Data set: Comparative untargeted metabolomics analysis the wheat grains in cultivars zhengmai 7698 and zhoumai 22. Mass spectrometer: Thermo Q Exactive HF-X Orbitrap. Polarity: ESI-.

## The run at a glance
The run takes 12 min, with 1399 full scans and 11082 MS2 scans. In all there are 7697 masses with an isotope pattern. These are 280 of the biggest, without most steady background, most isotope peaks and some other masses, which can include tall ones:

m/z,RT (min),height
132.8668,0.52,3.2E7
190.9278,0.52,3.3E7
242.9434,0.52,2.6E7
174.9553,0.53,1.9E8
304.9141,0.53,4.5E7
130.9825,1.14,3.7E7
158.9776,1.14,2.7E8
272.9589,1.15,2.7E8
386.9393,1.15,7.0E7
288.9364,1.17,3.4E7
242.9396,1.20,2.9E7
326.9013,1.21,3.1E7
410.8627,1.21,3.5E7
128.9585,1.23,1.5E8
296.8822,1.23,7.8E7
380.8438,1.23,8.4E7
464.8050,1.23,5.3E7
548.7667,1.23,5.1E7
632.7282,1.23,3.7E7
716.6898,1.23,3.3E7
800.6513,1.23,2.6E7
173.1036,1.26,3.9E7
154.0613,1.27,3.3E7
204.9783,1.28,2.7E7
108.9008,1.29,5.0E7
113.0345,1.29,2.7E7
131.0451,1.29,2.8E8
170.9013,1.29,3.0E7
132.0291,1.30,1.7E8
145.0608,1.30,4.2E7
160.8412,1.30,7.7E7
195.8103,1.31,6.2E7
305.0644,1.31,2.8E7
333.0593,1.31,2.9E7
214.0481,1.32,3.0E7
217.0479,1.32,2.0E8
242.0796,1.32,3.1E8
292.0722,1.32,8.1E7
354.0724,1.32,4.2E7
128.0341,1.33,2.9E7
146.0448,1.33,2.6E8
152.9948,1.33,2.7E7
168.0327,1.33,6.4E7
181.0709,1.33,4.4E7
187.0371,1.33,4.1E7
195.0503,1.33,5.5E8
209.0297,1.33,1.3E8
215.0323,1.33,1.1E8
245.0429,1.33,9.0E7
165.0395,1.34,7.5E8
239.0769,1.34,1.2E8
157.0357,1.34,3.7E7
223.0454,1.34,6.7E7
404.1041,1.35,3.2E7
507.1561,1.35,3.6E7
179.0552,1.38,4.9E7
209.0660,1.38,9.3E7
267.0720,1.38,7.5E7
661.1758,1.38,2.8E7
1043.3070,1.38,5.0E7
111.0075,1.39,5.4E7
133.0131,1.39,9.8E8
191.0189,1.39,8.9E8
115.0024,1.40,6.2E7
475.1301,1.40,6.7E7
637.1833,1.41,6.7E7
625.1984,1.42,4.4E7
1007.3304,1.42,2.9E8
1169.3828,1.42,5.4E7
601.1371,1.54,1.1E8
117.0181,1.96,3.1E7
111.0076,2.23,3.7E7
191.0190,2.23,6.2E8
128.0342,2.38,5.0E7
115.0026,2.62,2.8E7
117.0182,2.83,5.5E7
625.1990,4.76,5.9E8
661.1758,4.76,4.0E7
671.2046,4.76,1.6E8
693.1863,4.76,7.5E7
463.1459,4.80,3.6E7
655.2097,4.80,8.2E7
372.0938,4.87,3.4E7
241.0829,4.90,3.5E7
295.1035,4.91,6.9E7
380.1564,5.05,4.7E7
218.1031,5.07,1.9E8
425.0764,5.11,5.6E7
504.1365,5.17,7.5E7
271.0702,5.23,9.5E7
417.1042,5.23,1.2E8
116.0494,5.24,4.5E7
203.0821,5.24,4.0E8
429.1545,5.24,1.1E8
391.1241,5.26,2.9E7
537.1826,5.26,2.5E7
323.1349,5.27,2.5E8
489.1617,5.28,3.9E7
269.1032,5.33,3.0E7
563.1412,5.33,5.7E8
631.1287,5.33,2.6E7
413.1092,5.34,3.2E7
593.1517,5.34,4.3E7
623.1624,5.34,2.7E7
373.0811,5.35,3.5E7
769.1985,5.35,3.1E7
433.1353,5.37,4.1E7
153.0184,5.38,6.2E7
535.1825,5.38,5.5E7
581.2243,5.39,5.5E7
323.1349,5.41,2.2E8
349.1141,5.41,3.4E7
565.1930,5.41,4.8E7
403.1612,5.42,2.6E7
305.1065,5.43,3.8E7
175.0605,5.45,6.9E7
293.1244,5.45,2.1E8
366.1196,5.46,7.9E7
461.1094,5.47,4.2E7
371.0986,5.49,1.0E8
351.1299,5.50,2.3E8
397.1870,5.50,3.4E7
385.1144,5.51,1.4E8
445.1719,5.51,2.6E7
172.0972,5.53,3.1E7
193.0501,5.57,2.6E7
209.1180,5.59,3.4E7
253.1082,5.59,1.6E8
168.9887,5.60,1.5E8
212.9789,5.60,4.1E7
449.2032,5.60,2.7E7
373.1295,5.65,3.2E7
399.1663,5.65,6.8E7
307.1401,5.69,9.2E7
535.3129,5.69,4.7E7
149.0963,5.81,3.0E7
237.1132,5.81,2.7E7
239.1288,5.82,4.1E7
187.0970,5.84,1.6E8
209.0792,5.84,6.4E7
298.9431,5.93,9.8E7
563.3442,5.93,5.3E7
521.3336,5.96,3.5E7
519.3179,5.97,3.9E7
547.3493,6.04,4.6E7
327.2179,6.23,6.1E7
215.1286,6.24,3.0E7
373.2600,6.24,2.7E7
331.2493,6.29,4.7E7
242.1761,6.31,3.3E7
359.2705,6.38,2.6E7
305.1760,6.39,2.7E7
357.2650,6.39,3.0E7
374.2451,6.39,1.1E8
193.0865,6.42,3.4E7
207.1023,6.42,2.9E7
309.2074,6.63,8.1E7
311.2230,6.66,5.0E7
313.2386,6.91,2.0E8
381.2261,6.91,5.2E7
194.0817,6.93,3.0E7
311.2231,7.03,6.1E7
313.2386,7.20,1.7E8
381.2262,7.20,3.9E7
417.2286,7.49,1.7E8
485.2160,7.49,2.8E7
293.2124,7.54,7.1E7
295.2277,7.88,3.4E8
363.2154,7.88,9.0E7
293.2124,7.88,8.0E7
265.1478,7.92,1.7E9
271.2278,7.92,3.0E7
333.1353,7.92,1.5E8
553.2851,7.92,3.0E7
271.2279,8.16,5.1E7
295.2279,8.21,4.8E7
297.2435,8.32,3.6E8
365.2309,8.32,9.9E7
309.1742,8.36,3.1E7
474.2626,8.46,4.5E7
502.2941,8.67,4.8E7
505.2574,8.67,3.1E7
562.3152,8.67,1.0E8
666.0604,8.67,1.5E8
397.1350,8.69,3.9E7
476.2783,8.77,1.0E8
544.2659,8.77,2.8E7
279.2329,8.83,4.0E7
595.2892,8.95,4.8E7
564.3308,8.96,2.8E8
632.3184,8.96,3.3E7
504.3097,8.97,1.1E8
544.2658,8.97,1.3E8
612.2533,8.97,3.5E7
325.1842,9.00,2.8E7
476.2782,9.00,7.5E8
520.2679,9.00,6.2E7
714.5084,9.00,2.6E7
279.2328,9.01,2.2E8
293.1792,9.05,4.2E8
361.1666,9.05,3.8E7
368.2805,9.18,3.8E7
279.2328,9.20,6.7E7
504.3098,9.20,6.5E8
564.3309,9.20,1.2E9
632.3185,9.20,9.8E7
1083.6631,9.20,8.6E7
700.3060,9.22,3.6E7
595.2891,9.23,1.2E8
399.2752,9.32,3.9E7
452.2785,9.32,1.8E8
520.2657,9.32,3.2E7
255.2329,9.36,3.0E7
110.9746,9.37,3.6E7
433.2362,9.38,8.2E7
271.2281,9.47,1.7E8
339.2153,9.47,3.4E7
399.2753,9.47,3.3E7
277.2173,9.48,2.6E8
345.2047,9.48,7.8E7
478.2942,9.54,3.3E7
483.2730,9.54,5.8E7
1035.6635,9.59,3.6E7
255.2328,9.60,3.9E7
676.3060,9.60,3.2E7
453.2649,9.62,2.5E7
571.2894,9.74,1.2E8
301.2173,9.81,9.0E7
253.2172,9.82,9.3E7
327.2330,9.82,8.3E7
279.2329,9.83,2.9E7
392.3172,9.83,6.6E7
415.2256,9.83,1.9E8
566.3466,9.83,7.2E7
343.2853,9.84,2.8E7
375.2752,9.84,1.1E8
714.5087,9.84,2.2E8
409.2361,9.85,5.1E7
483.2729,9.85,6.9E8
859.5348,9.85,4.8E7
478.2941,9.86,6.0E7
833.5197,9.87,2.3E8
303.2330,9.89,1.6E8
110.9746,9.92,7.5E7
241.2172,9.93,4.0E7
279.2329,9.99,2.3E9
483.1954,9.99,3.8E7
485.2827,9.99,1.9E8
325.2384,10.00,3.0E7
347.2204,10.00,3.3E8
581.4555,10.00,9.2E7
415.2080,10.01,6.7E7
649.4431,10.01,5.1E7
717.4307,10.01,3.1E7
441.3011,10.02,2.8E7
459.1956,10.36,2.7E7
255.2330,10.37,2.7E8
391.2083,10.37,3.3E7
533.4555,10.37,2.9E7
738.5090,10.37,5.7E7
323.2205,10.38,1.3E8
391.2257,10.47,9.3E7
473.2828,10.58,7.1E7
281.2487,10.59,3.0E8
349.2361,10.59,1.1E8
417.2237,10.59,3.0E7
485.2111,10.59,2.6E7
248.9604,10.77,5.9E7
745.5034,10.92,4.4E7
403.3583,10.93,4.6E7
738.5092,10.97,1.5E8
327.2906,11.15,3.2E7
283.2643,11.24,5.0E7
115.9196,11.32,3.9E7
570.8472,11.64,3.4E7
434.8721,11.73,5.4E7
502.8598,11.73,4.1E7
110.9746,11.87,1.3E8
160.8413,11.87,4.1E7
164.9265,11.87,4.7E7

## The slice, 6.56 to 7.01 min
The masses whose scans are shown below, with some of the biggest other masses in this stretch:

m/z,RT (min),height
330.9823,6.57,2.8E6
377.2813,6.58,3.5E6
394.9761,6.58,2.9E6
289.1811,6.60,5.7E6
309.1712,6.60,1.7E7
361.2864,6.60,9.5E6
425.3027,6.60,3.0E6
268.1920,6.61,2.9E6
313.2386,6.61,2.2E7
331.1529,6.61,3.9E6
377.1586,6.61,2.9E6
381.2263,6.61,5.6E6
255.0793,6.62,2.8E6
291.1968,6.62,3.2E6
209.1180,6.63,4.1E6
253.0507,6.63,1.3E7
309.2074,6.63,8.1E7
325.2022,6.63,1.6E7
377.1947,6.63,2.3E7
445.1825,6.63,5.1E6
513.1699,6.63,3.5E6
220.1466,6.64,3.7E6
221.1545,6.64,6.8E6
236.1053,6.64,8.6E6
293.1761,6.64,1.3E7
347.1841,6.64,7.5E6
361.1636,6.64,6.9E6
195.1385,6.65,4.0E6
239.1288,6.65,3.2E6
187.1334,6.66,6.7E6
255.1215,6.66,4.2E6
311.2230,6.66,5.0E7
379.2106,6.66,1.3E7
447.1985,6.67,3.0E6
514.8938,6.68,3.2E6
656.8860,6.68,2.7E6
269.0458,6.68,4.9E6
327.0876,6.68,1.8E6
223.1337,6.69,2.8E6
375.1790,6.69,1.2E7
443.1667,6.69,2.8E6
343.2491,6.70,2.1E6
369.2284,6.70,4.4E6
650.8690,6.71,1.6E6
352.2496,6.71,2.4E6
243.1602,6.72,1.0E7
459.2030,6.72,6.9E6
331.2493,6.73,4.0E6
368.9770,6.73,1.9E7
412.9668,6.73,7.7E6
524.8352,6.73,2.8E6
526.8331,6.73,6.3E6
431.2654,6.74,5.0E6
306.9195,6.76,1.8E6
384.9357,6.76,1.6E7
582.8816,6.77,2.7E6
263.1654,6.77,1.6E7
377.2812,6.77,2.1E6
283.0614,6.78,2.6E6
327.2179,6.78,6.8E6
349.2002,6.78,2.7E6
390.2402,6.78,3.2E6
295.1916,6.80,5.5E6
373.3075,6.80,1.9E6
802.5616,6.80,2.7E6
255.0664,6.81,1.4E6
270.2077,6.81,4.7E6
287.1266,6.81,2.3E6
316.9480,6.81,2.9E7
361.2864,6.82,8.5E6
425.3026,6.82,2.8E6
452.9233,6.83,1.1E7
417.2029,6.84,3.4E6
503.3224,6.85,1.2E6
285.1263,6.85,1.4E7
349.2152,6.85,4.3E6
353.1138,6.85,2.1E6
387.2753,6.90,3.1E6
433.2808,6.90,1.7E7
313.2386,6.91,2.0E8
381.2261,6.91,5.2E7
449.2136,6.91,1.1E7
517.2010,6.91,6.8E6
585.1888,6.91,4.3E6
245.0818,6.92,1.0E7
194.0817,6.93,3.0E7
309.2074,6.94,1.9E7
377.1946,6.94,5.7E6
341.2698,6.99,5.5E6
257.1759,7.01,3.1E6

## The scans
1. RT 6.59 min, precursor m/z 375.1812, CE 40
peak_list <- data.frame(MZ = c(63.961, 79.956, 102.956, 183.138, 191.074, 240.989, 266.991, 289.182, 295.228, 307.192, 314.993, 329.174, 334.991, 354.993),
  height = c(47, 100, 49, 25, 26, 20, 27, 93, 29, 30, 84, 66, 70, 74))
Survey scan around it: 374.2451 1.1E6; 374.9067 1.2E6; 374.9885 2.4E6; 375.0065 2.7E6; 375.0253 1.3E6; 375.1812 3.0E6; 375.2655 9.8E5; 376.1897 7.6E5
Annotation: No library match. No formula scored well. Precursor loses CH2O2 to 329.174. The spectrum may be mixed.

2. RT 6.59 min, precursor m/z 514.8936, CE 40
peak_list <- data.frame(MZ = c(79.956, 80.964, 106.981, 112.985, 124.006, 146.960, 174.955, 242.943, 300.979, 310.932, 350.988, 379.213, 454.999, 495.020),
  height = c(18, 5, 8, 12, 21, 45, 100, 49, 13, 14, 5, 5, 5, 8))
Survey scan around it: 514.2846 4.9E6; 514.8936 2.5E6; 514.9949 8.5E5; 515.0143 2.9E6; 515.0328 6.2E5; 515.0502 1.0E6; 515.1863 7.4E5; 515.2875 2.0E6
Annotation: Likely inorganic or metal-containing ion. Estimated probability 0.80. The spectrum may be mixed.

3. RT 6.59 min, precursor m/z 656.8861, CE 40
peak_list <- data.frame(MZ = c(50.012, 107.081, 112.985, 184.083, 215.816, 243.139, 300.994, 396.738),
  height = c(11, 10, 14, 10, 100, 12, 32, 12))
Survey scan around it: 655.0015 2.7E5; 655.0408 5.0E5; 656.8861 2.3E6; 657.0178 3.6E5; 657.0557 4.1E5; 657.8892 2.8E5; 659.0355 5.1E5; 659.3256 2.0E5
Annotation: Likely inorganic or metal-containing ion. This scan alone may not settle the call. Estimated probability 0.78.

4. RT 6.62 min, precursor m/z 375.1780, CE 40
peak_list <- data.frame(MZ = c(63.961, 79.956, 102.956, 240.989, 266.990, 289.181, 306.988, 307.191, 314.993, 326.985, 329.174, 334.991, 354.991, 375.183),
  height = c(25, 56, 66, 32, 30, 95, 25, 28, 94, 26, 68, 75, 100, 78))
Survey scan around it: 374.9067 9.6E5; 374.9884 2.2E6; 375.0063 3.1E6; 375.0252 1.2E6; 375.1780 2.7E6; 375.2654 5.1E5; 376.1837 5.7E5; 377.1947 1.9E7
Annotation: Best ion formula, uncertain: C19H28NaO6-. This ion alone may not settle the call. Some main peaks are unassigned, so the spectrum may be mixed. The spectrum may be mixed.

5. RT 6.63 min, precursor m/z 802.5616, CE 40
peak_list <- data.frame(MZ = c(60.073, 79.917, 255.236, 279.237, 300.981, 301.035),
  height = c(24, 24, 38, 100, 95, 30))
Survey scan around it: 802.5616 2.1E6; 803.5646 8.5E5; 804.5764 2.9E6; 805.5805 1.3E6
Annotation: Best ion formula, uncertain: C43H81NO10P-. Some main peaks are unassigned, so the spectrum may be mixed.

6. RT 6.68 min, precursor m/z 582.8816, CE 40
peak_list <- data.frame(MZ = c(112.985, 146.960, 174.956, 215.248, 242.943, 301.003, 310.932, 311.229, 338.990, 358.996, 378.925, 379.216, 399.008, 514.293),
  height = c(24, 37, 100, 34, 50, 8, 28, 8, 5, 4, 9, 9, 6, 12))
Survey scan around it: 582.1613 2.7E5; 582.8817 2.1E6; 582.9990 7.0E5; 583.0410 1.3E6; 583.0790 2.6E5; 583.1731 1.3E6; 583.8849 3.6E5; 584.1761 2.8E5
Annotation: Likely inorganic or metal-containing ion. Estimated probability 0.80. The spectrum may be mixed.

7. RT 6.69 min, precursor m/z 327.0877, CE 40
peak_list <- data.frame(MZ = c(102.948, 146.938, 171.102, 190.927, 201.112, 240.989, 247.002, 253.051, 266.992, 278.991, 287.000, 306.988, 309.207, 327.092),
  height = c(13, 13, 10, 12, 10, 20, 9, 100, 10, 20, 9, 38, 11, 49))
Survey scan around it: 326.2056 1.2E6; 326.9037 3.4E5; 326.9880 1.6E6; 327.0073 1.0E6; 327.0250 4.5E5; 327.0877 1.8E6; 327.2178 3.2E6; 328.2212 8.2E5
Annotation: Best ion formula, uncertain: C18H15O6-. The spectrum may be mixed.

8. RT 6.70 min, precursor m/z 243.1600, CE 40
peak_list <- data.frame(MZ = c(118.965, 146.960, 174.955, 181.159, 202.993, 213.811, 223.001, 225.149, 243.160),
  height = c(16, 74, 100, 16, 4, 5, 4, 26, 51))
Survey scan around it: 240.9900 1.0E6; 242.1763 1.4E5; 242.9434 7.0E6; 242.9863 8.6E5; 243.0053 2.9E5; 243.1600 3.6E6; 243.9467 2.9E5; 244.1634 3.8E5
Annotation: [M-H]- of C13H24O4; probably Brassylic acid, O=C(O)CCCCCCCCCCCC(=O)O or a near isomer. Some main peaks are unassigned, so the spectrum may be mixed. The spectrum may be mixed.

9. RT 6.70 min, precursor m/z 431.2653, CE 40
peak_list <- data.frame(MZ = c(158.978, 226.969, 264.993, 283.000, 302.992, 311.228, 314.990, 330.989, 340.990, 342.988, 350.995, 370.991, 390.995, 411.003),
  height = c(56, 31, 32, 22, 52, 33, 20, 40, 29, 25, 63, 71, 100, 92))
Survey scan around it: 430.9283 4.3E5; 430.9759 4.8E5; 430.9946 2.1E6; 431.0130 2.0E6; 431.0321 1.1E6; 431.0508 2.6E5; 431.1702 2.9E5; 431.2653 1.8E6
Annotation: Best ion formula, uncertain: C22H39O8-. Some main peaks are unassigned, so the spectrum may be mixed. The spectrum may be mixed.

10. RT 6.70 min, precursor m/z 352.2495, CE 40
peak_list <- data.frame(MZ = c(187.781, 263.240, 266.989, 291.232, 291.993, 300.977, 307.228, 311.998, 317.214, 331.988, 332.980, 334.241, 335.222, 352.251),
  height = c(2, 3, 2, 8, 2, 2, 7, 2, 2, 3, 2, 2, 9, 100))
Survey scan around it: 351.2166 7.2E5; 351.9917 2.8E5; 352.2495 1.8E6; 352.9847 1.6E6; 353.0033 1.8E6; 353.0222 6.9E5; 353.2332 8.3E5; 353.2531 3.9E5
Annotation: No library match. No formula scored well. Precursor loses NH3 to 335.222. The spectrum may be mixed.

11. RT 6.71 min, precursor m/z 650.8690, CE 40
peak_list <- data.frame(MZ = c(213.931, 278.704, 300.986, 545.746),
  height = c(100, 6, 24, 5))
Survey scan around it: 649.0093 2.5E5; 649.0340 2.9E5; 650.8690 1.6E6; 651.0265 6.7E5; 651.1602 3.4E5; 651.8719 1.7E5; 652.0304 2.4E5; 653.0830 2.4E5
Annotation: Likely inorganic or metal-containing ion. Estimated probability 0.65.

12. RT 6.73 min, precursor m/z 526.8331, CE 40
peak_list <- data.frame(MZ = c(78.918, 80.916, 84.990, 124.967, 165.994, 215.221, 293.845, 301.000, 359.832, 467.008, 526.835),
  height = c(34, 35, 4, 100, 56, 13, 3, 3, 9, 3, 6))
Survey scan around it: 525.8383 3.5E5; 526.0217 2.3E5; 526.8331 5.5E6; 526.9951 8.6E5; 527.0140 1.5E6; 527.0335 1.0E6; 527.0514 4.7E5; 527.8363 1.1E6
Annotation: Likely inorganic or metal-containing ion. Estimated probability 0.80.

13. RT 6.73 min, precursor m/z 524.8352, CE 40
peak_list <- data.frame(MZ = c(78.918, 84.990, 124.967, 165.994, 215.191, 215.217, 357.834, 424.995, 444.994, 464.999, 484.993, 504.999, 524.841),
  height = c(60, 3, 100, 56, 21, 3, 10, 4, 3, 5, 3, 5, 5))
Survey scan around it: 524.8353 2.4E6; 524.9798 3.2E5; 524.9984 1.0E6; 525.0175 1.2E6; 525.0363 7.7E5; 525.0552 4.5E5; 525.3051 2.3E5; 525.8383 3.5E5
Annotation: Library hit: Thifluzamide; C13H6Br2F6N2O2S; [M-H]-; Cc1nc(C(F)(F)F)c(C(=O)Nc2c(Br)cc(OC(F)(F)F)cc2Br)s1. (Azoles).
Fragment ions: 78.918 Br- bromide | 84.990 CF3O- | 124.967 C3F3S- | 165.994 C5H3F3NS-

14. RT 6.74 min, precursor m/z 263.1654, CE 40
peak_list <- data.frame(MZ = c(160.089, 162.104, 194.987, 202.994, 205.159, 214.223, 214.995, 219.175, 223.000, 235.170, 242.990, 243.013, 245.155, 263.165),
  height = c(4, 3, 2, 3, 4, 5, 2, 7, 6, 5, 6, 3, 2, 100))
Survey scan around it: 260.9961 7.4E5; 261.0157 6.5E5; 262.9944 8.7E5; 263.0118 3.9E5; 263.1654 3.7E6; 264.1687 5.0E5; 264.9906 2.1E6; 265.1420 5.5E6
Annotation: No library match. No formula scored well. Precursor loses CO to 235.170, CO2 to 219.175.

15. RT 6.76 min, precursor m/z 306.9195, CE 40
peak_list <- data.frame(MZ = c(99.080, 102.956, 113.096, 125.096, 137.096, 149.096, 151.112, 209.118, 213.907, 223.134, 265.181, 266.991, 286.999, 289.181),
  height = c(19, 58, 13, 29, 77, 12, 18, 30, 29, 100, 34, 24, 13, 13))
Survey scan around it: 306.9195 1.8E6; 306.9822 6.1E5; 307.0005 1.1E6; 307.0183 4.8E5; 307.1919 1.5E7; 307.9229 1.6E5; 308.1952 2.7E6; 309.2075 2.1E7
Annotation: Likely inorganic or metal-containing ion. This scan alone may not settle the call. Estimated probability 0.78. The spectrum may be mixed.

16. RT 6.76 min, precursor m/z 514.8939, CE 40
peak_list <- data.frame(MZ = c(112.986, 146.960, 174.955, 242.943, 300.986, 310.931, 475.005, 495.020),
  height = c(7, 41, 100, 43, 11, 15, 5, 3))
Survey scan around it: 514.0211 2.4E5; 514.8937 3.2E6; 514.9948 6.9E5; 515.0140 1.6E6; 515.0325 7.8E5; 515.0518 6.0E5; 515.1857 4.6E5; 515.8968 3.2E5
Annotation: Likely inorganic or metal-containing ion. This scan alone may not settle the call. Estimated probability 0.78. The spectrum may be mixed.

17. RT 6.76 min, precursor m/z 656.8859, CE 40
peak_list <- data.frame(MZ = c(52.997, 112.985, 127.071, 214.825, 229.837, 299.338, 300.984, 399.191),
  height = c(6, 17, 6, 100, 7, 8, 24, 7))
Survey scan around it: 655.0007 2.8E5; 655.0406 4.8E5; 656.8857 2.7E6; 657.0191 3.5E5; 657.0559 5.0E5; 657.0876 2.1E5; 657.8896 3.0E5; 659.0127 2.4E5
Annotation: Likely inorganic or metal-containing ion. Estimated probability 0.65.

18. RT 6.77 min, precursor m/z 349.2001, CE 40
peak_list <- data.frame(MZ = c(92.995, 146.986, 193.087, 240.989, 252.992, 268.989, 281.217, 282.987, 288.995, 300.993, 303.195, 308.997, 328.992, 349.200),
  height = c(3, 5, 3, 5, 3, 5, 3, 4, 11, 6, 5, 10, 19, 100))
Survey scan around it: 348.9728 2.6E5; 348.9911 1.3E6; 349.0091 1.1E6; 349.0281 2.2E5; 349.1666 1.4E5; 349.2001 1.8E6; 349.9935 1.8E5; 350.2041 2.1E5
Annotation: Best ion formula, uncertain: C20H29O5-. The spectrum may be mixed.

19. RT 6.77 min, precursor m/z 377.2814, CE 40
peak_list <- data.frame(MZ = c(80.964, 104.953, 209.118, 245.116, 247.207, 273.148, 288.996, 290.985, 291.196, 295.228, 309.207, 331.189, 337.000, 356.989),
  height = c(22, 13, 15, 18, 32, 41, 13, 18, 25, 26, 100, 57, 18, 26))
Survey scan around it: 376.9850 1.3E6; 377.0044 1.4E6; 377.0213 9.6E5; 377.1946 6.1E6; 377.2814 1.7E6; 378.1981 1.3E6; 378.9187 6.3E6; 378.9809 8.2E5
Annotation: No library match. No formula scored well. The spectrum may be mixed.

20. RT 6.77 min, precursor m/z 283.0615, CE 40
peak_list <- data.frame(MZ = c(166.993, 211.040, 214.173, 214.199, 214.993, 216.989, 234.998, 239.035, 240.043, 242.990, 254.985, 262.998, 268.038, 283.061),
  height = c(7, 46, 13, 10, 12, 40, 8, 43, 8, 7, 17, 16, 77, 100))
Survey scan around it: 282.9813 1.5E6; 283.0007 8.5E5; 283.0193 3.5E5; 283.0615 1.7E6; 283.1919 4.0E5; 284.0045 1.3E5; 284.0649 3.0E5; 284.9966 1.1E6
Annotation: Likely formula C16H12O5 ([M-H]-, ion C16H11O5-). The spectrum may be mixed.

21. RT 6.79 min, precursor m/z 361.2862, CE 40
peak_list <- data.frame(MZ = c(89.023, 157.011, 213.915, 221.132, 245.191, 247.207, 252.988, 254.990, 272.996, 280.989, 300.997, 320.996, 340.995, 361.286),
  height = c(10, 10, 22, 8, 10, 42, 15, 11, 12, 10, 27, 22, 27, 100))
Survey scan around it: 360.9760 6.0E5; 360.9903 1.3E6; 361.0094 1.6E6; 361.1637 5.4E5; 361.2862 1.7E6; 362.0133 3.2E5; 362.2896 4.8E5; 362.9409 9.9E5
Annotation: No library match. No formula scored well. The spectrum may be mixed.

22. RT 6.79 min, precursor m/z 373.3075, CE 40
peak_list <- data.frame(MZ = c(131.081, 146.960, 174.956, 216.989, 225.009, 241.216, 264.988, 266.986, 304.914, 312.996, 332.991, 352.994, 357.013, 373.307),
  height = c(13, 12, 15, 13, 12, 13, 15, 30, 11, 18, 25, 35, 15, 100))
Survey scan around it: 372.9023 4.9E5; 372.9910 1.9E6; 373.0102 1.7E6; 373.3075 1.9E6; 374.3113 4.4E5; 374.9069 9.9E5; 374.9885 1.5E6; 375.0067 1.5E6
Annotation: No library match. No formula scored well. The spectrum may be mixed.

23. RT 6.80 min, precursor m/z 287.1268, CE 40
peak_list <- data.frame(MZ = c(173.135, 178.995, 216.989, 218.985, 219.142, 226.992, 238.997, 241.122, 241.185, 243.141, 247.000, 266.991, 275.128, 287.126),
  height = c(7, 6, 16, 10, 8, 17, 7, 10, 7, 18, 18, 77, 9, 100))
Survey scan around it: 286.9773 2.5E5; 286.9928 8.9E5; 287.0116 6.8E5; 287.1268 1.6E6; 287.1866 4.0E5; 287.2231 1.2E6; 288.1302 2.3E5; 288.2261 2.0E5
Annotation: Best ion formula, uncertain: C17H19O4-. The spectrum may be mixed.

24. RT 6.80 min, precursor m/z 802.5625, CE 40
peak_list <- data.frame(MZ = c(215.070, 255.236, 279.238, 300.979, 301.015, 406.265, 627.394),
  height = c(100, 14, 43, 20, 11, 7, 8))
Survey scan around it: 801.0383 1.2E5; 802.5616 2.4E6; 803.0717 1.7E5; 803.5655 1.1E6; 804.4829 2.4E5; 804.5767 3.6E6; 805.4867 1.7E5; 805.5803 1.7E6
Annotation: Likely the lipid PC 34:2 (C42H80NO8P, [M+HCOO]-). This scan alone may not settle the call. Estimated probability 0.86.
Fragment ions: 215.070 C13H11O3-

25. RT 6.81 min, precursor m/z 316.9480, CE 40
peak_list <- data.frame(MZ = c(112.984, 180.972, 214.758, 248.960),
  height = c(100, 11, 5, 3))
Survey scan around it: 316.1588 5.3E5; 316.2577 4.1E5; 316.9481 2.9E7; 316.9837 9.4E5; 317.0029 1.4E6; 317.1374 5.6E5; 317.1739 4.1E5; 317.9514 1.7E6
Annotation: Likely inorganic or metal-containing ion. Estimated probability 0.80.

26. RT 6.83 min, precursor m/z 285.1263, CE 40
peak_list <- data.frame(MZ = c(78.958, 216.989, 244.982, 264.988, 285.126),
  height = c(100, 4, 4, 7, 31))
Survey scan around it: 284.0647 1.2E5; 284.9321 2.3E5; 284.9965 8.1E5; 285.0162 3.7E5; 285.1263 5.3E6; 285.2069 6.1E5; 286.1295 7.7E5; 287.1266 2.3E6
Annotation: Likely formula C14H23O4P ([M-H]-, ion C14H22O4P-). Estimated probability 0.77. Class: Organic phosphoric acids and derivatives.
Possible structures for C14H23O4P [M-H]- (probability): (4-octylphenyl) dihydrogen phosphate, CCCCCCCCc1ccc(OP(=O)(O)O)cc1: 0.09 | (2,4-ditert-butylphenyl) dihydrogen phosphate, CC(C)(C)c1ccc(OP(=O)(O)O)c(C(C)(C)C)c1: 0.07 | none of these: 0.84
Fragment ions: 78.958 O3P- | 285.126 C14H22O4P- (precursor)

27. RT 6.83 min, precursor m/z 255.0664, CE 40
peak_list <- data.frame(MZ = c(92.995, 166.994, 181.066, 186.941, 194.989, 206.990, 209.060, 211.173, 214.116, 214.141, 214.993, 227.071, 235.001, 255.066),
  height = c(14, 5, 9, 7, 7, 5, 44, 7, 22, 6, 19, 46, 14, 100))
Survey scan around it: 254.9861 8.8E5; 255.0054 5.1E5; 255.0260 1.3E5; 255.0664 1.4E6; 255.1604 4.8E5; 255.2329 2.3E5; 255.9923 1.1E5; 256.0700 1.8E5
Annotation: Best ion formula, uncertain: C15H11O4-. The spectrum may be mixed.

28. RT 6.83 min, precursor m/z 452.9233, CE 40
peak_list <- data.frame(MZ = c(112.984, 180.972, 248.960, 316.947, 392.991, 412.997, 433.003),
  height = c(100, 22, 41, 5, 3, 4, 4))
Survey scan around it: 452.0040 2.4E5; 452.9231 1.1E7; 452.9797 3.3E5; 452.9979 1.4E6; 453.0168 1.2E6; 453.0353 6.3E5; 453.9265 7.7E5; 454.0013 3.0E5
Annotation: Likely inorganic or metal-containing ion. Estimated probability 0.80.

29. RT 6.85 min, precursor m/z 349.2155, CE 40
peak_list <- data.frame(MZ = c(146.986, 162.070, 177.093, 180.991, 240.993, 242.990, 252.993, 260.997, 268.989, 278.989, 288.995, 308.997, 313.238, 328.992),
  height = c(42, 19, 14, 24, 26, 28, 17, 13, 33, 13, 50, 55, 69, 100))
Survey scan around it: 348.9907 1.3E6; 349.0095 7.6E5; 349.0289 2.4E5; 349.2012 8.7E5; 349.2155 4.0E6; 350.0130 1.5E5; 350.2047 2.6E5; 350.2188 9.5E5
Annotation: Best ion formula, uncertain: C18H34ClO4-. This ion alone may not settle the call.

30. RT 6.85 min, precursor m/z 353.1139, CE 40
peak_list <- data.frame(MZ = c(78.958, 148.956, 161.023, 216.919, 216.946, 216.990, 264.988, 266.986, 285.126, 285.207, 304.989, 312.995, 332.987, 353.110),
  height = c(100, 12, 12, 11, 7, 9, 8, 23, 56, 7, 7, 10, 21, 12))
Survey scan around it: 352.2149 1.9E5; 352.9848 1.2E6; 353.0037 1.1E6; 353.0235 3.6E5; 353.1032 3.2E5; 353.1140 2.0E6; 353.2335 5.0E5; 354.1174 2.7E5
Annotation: Elutes with scan 26, and the two masses fit one molecule, C14H23O4P, as [M-H]- there and [M-H+HCOONa]- here. The ion is then C15H23NaO6P-.

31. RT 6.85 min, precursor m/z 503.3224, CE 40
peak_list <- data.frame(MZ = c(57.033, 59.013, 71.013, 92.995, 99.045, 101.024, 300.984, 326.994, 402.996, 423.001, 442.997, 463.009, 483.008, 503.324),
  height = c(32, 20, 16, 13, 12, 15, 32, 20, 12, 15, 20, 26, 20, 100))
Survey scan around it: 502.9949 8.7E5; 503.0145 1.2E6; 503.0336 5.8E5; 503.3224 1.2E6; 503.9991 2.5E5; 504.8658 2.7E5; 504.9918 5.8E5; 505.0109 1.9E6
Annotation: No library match. No formula scored well. The spectrum may be mixed.

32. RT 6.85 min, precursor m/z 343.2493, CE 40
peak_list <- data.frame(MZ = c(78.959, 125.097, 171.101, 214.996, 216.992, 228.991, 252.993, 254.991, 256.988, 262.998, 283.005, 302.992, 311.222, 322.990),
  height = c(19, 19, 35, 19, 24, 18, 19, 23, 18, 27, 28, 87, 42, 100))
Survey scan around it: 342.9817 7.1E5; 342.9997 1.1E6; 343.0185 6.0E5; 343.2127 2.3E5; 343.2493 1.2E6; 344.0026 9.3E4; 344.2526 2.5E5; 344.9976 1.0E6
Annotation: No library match. No formula scored well. Precursor loses CH4O to 311.222. The spectrum may be mixed.

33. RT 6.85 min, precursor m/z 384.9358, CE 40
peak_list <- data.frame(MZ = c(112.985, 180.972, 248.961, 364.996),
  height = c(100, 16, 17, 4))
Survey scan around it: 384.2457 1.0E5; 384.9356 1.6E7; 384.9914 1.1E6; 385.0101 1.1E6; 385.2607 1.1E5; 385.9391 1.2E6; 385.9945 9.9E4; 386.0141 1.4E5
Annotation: Probably not a sample metabolite as such: salt cluster ion, C6O6F9Na2-. Estimated probability 0.96.

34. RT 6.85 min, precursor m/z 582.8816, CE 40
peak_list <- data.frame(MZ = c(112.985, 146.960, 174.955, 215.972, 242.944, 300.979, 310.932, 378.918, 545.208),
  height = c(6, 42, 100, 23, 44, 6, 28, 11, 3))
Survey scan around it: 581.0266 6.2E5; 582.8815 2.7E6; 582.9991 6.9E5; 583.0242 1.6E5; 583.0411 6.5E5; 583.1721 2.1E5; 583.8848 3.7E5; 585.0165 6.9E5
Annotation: Likely inorganic or metal-containing ion. Estimated probability 0.80.

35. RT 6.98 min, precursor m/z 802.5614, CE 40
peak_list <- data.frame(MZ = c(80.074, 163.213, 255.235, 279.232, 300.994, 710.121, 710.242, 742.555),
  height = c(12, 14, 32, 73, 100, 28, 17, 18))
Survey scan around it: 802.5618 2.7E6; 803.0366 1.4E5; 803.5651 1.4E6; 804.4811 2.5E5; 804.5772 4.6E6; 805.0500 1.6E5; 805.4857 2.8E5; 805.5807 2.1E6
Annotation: Composition C43H81NO10P-; not identified further. This scan alone may not settle the call.

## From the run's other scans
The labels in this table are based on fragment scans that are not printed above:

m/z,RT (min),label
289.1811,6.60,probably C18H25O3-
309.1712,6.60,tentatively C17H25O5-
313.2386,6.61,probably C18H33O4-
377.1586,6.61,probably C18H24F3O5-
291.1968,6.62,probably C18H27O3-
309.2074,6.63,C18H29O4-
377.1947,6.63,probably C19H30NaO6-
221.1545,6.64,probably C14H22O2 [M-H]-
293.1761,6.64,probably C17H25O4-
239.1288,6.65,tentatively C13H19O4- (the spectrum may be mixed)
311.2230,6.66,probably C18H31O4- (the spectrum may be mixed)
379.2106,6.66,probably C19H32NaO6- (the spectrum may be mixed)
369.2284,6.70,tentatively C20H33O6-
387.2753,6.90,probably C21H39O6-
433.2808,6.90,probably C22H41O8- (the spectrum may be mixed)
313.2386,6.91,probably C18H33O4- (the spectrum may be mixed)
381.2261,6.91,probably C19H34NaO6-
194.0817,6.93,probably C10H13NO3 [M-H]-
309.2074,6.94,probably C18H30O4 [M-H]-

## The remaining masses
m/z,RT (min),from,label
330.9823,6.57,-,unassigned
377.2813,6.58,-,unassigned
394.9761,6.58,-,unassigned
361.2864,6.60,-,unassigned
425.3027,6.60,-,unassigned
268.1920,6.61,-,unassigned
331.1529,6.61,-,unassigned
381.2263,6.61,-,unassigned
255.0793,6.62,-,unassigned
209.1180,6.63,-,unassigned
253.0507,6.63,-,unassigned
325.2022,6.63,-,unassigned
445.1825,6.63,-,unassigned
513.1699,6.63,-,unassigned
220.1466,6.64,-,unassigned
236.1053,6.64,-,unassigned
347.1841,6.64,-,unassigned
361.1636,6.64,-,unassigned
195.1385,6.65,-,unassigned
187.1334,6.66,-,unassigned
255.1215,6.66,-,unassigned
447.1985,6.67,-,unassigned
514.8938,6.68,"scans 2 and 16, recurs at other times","probably an inorganic or metal-containing ion (perhaps background, or a peak's tail)"
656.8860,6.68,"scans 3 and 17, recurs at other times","probably an inorganic or metal-containing ion (perhaps background, or a peak's tail)"
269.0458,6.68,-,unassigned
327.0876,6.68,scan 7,tentatively C18H15O6- (the spectrum may be mixed)
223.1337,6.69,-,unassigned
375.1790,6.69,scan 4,tentatively C19H28NaO6- (the spectrum may be mixed)
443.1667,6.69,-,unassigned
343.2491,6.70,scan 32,unassigned
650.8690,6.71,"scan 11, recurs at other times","probably an inorganic or metal-containing ion (perhaps background, or a peak's tail)"
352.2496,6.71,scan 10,unassigned
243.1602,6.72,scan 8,"likely Brassylic acid or an isomer, C13H24O4 [M-H]- (the spectrum may be mixed), usually a lab contaminant"
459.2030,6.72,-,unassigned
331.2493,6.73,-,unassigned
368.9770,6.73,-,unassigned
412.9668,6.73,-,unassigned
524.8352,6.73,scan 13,"putatively Thifluzamide, C13H6Br2F6N2O2S [M-H]-"
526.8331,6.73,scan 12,probably an inorganic or metal-containing ion
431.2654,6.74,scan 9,tentatively C22H39O8- (the spectrum may be mixed)
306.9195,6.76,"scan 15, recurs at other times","probably an inorganic or metal-containing ion (perhaps background, or a peak's tail)"
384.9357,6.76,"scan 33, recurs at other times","probably a salt cluster ion (perhaps background, or a peak's tail)"
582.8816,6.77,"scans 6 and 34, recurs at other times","probably an inorganic or metal-containing ion (perhaps background, or a peak's tail)"
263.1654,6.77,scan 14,unassigned
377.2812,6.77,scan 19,unassigned
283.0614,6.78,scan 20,probably C16H12O5 [M-H]- (the spectrum may be mixed)
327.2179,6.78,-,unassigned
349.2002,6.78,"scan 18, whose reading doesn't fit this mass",unassigned
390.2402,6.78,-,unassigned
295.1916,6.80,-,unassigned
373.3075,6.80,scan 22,unassigned
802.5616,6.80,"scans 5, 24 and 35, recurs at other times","likely PC 34:2, C42H80NO8P [M+HCOO]- (perhaps background, or a peak's tail)"
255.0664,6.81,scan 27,tentatively C15H11O4- (the spectrum may be mixed)
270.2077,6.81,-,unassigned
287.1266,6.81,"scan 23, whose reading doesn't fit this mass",unassigned
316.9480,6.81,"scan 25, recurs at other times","probably an inorganic or metal-containing ion (perhaps background, or a peak's tail)"
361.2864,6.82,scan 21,unassigned
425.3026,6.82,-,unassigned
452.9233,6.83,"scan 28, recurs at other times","probably an inorganic or metal-containing ion (perhaps background, or a peak's tail)"
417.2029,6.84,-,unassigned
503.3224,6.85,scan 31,unassigned
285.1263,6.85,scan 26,probably C14H23O4P [M-H]-
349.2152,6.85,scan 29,tentatively C18H34ClO4-
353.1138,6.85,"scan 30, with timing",probably [M-H+HCOONa]- of the molecule that gives 285.1263 (C14H23O4P)
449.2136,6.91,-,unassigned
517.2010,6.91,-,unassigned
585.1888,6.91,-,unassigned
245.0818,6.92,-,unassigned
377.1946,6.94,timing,probably [M-H+HCOONa]- of the molecule that gives 309.2074 (C18H30O4)
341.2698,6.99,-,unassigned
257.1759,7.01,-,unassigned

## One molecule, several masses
- At 6.85 min, 2 masses probably come from one molecule, C14H23O4P: 285.1263 [M-H]- and 353.1138 [M-H+HCOONa]-.
- At 6.94 min, 2 masses probably come from one molecule, C18H30O4: 309.2074 [M-H]- and 377.1946 [M-H+HCOONa]-.